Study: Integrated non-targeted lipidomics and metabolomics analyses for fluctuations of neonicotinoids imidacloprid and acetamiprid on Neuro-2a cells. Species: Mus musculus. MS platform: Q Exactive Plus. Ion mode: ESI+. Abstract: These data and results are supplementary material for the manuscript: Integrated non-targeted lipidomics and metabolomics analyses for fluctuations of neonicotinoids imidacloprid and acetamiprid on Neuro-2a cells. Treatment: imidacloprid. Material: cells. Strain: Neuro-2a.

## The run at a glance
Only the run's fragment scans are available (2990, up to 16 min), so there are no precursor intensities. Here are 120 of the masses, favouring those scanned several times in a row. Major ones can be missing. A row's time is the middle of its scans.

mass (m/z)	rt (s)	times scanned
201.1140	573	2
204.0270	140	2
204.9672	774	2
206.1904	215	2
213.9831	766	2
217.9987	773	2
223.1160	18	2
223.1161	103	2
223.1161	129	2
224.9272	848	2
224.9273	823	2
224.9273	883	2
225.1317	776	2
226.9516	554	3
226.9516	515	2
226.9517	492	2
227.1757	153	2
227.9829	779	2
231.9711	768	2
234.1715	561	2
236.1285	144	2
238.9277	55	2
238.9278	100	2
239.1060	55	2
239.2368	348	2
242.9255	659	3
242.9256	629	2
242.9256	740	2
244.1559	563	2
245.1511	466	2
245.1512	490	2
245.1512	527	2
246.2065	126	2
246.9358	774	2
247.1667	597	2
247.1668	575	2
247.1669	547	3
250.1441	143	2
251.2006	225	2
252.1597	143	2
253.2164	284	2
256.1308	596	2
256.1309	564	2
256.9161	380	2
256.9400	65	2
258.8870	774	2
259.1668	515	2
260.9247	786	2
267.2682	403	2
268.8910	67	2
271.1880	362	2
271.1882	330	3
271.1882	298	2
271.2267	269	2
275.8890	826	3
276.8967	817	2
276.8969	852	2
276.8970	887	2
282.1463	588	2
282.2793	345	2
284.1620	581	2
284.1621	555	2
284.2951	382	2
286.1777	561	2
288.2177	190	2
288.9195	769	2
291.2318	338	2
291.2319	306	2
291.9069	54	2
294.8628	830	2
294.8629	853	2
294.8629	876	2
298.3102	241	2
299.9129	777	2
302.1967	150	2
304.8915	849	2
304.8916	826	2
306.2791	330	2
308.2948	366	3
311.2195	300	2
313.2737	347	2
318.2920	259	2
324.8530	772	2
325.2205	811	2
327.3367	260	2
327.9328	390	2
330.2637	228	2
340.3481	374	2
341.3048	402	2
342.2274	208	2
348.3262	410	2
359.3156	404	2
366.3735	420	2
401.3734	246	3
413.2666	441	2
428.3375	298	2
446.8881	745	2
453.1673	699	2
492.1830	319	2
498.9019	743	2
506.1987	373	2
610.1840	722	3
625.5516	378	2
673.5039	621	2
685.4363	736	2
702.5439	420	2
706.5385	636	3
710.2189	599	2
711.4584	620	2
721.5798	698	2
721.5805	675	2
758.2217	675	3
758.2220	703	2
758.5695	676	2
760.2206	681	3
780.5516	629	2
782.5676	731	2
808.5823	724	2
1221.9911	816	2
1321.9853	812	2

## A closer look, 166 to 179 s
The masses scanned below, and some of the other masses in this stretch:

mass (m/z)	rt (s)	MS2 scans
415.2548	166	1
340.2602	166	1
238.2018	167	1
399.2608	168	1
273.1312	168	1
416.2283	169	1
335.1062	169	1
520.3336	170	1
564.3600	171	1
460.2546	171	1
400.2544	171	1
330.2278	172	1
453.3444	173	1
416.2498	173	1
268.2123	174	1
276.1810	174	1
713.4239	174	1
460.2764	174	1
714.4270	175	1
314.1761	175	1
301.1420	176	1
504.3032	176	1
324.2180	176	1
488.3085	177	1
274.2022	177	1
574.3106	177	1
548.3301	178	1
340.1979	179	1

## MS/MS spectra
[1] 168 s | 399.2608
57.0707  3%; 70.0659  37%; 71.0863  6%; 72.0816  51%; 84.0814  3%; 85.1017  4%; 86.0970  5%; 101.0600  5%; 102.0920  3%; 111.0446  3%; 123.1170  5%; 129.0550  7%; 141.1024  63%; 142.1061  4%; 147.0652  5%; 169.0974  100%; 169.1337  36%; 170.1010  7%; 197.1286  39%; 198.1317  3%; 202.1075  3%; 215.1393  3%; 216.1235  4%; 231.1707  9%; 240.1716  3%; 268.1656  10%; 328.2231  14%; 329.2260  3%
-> Ion C19H35N4O5+, likely [M+H]+ of C19H34N4O5; structure open. Estimated probability 0.95.
Peaks:
- 70.0659: C4H8N+
- 71.0863: C5H11+
- 72.0816: C4H10N+
- 85.1017: C6H13+
- 86.0970: C5H12N+
- 101.0600: C5H9O2+
- 123.1170: C9H15+
- 129.0550: C6H9O3+
- 141.1024: C7H13N2O+
- 147.0652: C6H11O4+
- 169.0974: C8H13N2O2+
- 169.1337: C9H17N2O+
- 197.1286: C10H17N2O2+
- 231.1707: C11H23N2O3+ loss of C8H12N2O2
- 268.1656: C13H22N3O3+ loss of C6H13NO2
- 328.2231: C16H30N3O4+ loss of C3H5NO
Structure candidates for C19H34N4O5 [M+H]+, most likely first:
- CC(C)CC(NC(=O)C(NC(=O)C1CCCN1C(=O)C(C)N)C(C)C)C(=O)O (in silico): 0.10
- CCC(C)C(NC(=O)C(NC(=O)C1CCCN1C(=O)C(C)N)C(C)C)C(=O)O (in silico): 0.05
- not listed: 0.85

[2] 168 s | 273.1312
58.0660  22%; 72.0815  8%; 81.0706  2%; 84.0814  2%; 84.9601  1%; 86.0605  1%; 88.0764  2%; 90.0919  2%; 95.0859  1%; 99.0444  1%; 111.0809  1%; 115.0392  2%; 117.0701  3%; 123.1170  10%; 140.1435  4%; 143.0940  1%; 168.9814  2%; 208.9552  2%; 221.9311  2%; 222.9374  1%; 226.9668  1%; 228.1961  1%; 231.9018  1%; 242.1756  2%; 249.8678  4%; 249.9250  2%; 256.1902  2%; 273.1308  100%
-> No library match. No formula scored well. By mass alone: 123.1170 C9H15+, 117.0701 C9H9+, 95.0859 C7H11+, 90.0919 C4H12NO+, 88.0764 C4H10NO+, 84.0814 C5H10N+, 81.0706 C6H9+, 72.0815 C4H10N+, 58.0660 C3H8N+.

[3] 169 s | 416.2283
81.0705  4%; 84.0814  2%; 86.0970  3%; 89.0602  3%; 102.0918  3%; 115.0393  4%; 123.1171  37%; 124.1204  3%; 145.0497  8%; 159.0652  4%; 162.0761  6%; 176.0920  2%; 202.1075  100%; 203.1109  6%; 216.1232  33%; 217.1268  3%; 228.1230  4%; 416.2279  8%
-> Ion C20H34NO8+, likely [M+H]+ of C20H33NO8; structure open. Estimated probability 0.94.
Peaks:
- 81.0705: C6H9+
- 123.1171: C9H15+
- 145.0497: C6H9O4+
- 162.0761: C6H12NO4+
- 202.1075: C9H16NO4+
- 216.1232: C10H18NO4+
- 228.1230: C11H18NO4+ loss of C9H16O4
- 416.2279: precursor

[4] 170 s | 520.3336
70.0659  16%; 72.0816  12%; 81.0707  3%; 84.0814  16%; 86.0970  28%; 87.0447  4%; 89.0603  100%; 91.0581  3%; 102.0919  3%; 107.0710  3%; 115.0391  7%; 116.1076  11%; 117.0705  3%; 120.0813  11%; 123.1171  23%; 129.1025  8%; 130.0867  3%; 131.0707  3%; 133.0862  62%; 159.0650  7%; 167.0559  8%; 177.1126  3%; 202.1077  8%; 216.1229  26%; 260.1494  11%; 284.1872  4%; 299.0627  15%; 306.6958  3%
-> Ion formula probably C22H50NO12+. Estimated probability 0.81. Class: Organooxygen compounds.
Peaks:
- 87.0447: C4H7O2+
- 89.0603: C4H9O2+
- 115.0391: C5H7O3+
- 123.1171: C9H15+
- 133.0862: C6H13O3+
- 159.0650: C7H11O4+
- 167.0559: C5H11O6+
- 202.1077: C9H16NO4+
- 216.1229: C10H18NO4+
- 260.1494: C12H22NO5+

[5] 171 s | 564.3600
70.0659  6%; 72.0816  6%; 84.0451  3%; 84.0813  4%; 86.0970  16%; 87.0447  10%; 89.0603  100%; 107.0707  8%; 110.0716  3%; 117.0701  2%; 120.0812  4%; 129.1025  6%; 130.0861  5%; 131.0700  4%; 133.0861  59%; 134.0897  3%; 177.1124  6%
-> Composition C24H54NO13+; not identified further. Estimated probability 1.00.
Peaks:
- 87.0447: C4H7O2+
- 89.0603: C4H9O2+
- 107.0707: C4H11O3+
- 133.0861: C6H13O3+
- 177.1124: C8H17O4+

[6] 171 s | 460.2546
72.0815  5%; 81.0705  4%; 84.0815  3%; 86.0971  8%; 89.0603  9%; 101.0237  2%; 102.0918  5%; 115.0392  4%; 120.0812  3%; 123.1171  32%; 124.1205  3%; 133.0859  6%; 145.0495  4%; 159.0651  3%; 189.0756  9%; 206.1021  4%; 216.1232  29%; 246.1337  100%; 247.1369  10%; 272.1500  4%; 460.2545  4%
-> Ion C22H38NO9+, likely [M+H]+ of C22H37NO9; structure open. Estimated probability 0.84.
Peaks:
- 72.0815: C4H10N+
- 81.0705: C6H9+
- 86.0971: C5H12N+
- 89.0603: C4H9O2+
- 102.0918: C5H12NO+
- 115.0392: C5H7O3+
- 123.1171: C9H15+
- 133.0859: C6H13O3+
- 145.0495: C6H9O4+
- 189.0756: C8H13O5+
- 206.1021: C8H16NO5+
- 216.1232: C10H18NO4+
- 246.1337: C11H20NO5+
- 272.1500: C13H22NO5+ loss of C9H16O4
- 460.2545: precursor
Structure candidates for C22H37NO9 [M+H]+, most likely first:
- COC(=O)CCC(=O)OC1CC(C)(C)N(CCOC(=O)CCC(=O)OCCO)C(C)(C)C1 (in silico): 0.20
- not listed: 0.80

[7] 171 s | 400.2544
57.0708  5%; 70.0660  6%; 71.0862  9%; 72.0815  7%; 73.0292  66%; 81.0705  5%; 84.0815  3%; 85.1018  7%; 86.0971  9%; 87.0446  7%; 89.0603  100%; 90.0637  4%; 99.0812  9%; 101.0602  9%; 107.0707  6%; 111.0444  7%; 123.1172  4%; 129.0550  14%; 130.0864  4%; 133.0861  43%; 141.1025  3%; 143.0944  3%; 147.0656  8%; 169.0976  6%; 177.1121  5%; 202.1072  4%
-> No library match. Candidate ion formulas, none certain: C17H38NO9+ 0.65. Under C17H38NO9+: fragments: 177.1121 C8H17O4+, 147.0656 C6H11O4+, 133.0861 C6H13O3+, 129.0550 C6H9O3+, 123.1172 C9H15+, 111.0444 C6H7O2+, 107.0707 C4H11O3+, 101.0602 C5H9O2+, 99.0812 C6H11O+, 89.0603 C4H9O2+, 87.0446 C4H7O2+, 85.1018 C6H13+, 81.0705 C6H9+, 73.0292 C3H5O2+, 71.0862 C5H11+, 57.0708 C4H9+.

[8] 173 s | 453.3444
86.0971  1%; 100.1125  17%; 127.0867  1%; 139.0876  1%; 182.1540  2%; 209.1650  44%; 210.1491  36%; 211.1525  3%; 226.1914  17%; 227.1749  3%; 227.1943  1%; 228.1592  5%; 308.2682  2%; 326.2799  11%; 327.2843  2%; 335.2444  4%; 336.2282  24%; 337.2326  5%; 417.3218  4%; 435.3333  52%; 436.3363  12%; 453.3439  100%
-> Composition C24H45N4O4+; not identified further. Estimated probability 1.00. Class: Lactams.
Peaks:
- 100.1125: C6H14N+
- 209.1650: C12H21N2O+
- 210.1491: C12H20NO2+
- 226.1914: C12H24N3O+
- 228.1592: C12H22NO3+
- 335.2444: C18H31N4O2+ loss of C6H14O2
- 336.2282: C18H30N3O3+ loss of C6H15NO
- 435.3333: C24H43N4O3+ loss of H2O
- 453.3439: precursor

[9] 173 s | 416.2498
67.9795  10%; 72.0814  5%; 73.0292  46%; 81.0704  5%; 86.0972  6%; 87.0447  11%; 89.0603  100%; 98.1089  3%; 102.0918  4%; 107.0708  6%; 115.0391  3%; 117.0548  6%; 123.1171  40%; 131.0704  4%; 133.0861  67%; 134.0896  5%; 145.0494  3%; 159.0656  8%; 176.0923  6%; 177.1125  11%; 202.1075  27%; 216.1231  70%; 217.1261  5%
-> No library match. Candidate ion formulas, none certain: C17H38NO10+ 0.20. By mass alone: 133.0861 C6H13O3+, 123.1171 C9H15+, 117.0548 C5H9O3+, 107.0708 C4H11O3+, 89.0603 C4H9O2+, 87.0447 C4H7O2+, 86.0972 C5H12N+, 81.0704 C6H9+, 73.0292 C3H5O2+, 72.0814 C4H10N+. Often a marker: 133.0861 (polyethylene glycol unit), 89.0603 (polyethylene glycol unit); isomers are possible.

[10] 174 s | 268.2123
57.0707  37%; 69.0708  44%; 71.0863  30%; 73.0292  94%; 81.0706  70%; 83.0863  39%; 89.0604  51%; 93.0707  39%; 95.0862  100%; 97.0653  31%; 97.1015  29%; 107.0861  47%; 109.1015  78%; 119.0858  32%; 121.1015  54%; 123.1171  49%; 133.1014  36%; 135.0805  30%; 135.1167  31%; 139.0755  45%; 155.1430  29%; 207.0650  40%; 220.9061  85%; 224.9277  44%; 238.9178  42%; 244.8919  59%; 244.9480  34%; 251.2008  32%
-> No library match. No formula scored well. By mass alone: 57.0707 C4H9+.

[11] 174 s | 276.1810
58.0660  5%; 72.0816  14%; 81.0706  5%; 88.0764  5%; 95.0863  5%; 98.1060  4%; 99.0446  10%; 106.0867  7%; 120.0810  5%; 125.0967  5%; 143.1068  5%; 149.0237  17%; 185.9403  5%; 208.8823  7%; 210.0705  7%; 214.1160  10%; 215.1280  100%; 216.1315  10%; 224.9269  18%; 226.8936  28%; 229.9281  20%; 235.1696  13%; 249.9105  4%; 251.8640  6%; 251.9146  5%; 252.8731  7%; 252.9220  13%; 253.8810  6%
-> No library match. Candidate ion formulas, none certain: C13H26NO5+ 0.25. By mass alone: 106.0867 C4H12NO2+, 99.0446 C5H7O2+, 88.0764 C4H10NO+, 72.0816 C4H10N+.

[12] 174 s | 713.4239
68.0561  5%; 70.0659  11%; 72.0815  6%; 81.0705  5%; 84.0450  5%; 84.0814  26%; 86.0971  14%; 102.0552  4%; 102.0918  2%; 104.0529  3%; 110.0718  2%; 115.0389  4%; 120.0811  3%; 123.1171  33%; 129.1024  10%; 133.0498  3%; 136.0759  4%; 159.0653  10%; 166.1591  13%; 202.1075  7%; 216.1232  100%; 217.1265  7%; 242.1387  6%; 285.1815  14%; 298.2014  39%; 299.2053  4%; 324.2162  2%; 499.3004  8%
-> Ion formula probably C36H61N2O12+. Estimated probability 0.67.
Peaks:
- 70.0659: C4H8N+
- 72.0815: C4H10N+
- 81.0705: C6H9+
- 84.0450: C4H6NO+
- 84.0814: C5H10N+
- 86.0971: C5H12N+
- 123.1171: C9H15+
- 129.1024: C6H13N2O+
- 159.0653: C7H11O4+
- 166.1591: C11H20N+
- 202.1075: C9H16NO4+
- 216.1232: C10H18NO4+
- 242.1387: C12H20NO4+
- 285.1815: C14H25N2O4+
- 298.2014: C16H28NO4+

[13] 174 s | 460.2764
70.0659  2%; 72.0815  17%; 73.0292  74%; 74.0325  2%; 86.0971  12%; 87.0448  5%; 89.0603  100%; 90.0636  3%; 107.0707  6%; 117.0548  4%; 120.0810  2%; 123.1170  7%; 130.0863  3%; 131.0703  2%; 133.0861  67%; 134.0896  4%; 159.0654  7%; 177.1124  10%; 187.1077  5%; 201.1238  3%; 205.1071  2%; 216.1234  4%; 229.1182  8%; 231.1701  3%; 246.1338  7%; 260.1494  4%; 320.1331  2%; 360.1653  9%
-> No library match. No formula scored well. By mass alone: 133.0861 C6H13O3+, 123.1170 C9H15+, 107.0707 C4H11O3+, 89.0603 C4H9O2+, 87.0448 C4H7O2+, 86.0971 C5H12N+, 73.0292 C3H5O2+, 72.0815 C4H10N+. Often a marker: 133.0861 (polyethylene glycol unit), 89.0603 (polyethylene glycol unit); isomers are possible.

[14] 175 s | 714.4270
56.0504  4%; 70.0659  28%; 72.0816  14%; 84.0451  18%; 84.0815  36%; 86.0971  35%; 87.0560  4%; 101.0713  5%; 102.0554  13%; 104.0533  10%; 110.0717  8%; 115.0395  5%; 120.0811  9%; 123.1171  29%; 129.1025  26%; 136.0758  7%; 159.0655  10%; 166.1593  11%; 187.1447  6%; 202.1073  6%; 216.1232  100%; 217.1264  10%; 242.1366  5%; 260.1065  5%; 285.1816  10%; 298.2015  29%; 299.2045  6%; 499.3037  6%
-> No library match. No formula scored well. By mass alone: 166.1593 C11H20N+, 136.0758 C8H10NO+, 129.1025 C6H13N2O+, 123.1171 C9H15+, 120.0811 C8H10N+, 110.0717 C5H8N3+, 102.0554 C4H8NO2+, 101.0713 C4H9N2O+, 86.0971 C5H12N+, 84.0815 C5H10N+, 84.0451 C4H6NO+, 72.0816 C4H10N+, 70.0659 C4H8N+. Often a marker: 86.0971 (leucine or isoleucine immonium), 84.0815 (lysine or pipecolate immonium), 84.0451 (glutamate or glutamine fragment); isomers are possible.

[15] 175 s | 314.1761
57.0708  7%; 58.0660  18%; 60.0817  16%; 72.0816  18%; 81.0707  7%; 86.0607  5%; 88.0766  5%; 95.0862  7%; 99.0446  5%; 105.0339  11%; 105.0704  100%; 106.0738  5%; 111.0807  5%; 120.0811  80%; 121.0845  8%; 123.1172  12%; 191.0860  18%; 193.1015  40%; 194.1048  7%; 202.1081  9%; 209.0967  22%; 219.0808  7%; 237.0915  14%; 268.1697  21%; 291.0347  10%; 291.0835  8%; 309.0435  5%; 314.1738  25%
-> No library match. Candidate ion formulas, none certain: C19H24NO3+ 0.67. If right, neutral C19H23NO3, [M+H]+. Under C19H24NO3+: assigned product ions: 268.1697 C18H22NO+, 237.0915 C16H13O2+, 219.0808 C16H11O+, 209.0967 C15H13O+, 193.1015 C15H13+, 123.1172 C9H15+, 120.0811 C8H10N+, 111.0807 C7H11O+, 105.0704 C8H9+, 105.0339 C7H5O+, 99.0446 C5H7O2+, 95.0862 C7H11+, 88.0766 C4H10NO+, 86.0607 C4H8NO+, 81.0707 C6H9+, 72.0816 C4H10N+, 60.0817 C3H10N+, 58.0660 C3H8N+, 57.0708 C4H9+.

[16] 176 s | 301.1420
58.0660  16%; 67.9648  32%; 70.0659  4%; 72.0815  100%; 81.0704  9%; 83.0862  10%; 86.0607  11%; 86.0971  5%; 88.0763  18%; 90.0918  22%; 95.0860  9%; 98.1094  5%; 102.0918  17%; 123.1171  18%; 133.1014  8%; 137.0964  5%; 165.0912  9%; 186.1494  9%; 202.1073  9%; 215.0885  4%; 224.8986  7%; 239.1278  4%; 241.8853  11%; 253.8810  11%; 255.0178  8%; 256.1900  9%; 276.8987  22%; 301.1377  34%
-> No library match. No formula scored well. By mass alone: 133.1014 C10H13+, 123.1171 C9H15+, 102.0918 C5H12NO+, 95.0860 C7H11+, 90.0918 C4H12NO+, 88.0763 C4H10NO+, 86.0971 C5H12N+, 86.0607 C4H8NO+, 83.0862 C6H11+, 81.0704 C6H9+, 72.0815 C4H10N+, 58.0660 C3H8N+.

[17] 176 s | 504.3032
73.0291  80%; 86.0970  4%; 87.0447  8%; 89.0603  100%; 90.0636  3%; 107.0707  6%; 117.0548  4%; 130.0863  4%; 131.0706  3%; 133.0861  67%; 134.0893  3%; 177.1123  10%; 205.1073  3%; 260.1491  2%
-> Ion C21H46NO12+, likely [M+NH4]+ of C21H42O12; structure open. Estimated probability 0.93.
Peaks:
- 73.0291: C3H5O2+
- 87.0447: C4H7O2+
- 89.0603: C4H9O2+
- 107.0707: C4H11O3+
- 117.0548: C5H9O3+
- 133.0861: C6H13O3+
- 177.1123: C8H17O4+

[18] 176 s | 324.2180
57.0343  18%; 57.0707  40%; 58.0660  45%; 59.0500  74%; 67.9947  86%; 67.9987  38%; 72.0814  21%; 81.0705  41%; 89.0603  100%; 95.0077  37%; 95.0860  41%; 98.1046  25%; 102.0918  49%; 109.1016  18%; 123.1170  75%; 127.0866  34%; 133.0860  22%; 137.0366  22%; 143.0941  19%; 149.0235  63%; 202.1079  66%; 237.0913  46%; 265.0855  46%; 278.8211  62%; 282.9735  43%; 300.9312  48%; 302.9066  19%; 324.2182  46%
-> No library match. No formula scored well. By mass alone: 123.1170 C9H15+, 109.1016 C8H13+, 102.0918 C5H12NO+, 95.0860 C7H11+, 89.0603 C4H9O2+, 81.0705 C6H9+, 72.0814 C4H10N+, 57.0707 C4H9+, 57.0343 C3H5O+. Often a marker: 89.0603 (polyethylene glycol unit); isomers are possible.

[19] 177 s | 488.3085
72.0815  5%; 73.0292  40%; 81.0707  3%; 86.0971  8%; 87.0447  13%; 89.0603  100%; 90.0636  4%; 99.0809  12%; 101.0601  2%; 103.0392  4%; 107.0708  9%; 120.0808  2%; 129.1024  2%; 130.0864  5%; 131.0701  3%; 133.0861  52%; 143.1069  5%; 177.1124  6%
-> Composition C21H46NO11+; not identified further. Estimated probability 0.96.
Peaks:
- 73.0292: C3H5O2+
- 87.0447: C4H7O2+
- 89.0603: C4H9O2+
- 99.0809: C6H11O+
- 107.0708: C4H11O3+
- 133.0861: C6H13O3+
- 143.1069: C8H15O2+
- 177.1124: C8H17O4+
Structure candidates, most likely first:
- CCOC(=O)CCOCCOCCOCCOCCOCCOCCOCCOCCO as [M+NH4]+: 0.27
- OCCOCCOCCOCCOCCOCCOCCOCCOCCOCC1CO1 as [M+NH4]+: 0.07
- NCOCCOCCOCCOCCOCCOCCOCCOCCOCCOCCO as [M+H]+: 0.03
- O=CCCOCCOCCOCCOCCOCCOCCOCCOCCOCCO as [M+NH4]+ (in silico): 0.03
- not listed: 0.60

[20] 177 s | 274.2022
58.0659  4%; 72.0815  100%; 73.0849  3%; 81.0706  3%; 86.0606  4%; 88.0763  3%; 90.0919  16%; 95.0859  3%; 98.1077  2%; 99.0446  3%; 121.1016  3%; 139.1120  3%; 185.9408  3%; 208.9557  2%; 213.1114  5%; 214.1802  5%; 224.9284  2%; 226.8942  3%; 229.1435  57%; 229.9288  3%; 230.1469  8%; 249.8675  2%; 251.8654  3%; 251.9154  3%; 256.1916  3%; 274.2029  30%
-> Ion formula probably C14H28NO4+. Estimated probability 0.72.
Peaks:
- 72.0815: C4H10N+
- 86.0606: C4H8NO+ loss of C10H20O3
- 90.0919: C4H12NO+ loss of C10H16O3
- 214.1802: C12H24NO2+ loss of C2H4O2
- 229.1435: C12H21O4+ loss of C2H7N
- 274.2029: precursor

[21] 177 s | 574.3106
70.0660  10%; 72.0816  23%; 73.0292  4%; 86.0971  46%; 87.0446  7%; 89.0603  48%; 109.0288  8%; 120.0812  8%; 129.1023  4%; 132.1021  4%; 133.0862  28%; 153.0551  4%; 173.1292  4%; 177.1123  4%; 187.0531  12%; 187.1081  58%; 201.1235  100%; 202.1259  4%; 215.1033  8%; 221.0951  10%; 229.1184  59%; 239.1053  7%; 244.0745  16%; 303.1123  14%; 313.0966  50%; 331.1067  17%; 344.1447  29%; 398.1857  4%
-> Ion formula probably C25H44N5O10+. The call may need more than this one scan. Estimated probability 0.56.
Peaks:
- 70.0660: C4H8N+
- 72.0816: C4H10N+
- 73.0292: C3H5O2+
- 86.0971: C5H12N+
- 87.0446: C4H7O2+
- 89.0603: C4H9O2+
- 109.0288: C6H5O2+
- 120.0812: C8H10N+
- 133.0862: C6H13O3+
- 177.1123: C8H17O4+
- 187.1081: C8H15N2O3+
- 201.1235: C9H17N2O3+
- 215.1033: C9H15N2O4+
- 221.0951: C14H11N3+•
- 229.1184: C10H17N2O4+

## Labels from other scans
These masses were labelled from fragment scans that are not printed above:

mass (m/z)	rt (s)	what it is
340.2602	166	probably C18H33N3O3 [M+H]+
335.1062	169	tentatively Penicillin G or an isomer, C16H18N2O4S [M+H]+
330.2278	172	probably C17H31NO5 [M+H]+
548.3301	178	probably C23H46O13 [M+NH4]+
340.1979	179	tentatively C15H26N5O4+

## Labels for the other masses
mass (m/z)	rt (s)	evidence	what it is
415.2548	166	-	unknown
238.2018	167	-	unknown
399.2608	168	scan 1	probably C19H34N4O5 [M+H]+
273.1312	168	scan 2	unknown
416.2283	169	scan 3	probably C20H33NO8 [M+H]+
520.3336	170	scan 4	tentatively C22H50NO12+
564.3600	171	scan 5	C24H54NO13+
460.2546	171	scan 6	probably C22H37NO9 [M+H]+
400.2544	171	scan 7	unknown
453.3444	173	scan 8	C24H45N4O4+
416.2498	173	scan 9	unknown
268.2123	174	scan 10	unknown
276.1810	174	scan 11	unknown
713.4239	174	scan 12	tentatively C36H61N2O12+
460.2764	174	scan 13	unknown
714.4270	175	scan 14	unknown
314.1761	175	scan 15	unknown
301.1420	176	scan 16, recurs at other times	unknown (perhaps background, or a peak's tail)
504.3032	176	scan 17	probably C21H42O12 [M+NH4]+
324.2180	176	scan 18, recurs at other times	unknown (perhaps background, or a peak's tail)
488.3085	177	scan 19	C21H46NO11+
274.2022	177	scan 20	tentatively C14H28NO4+
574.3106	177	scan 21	tentatively C25H44N5O10+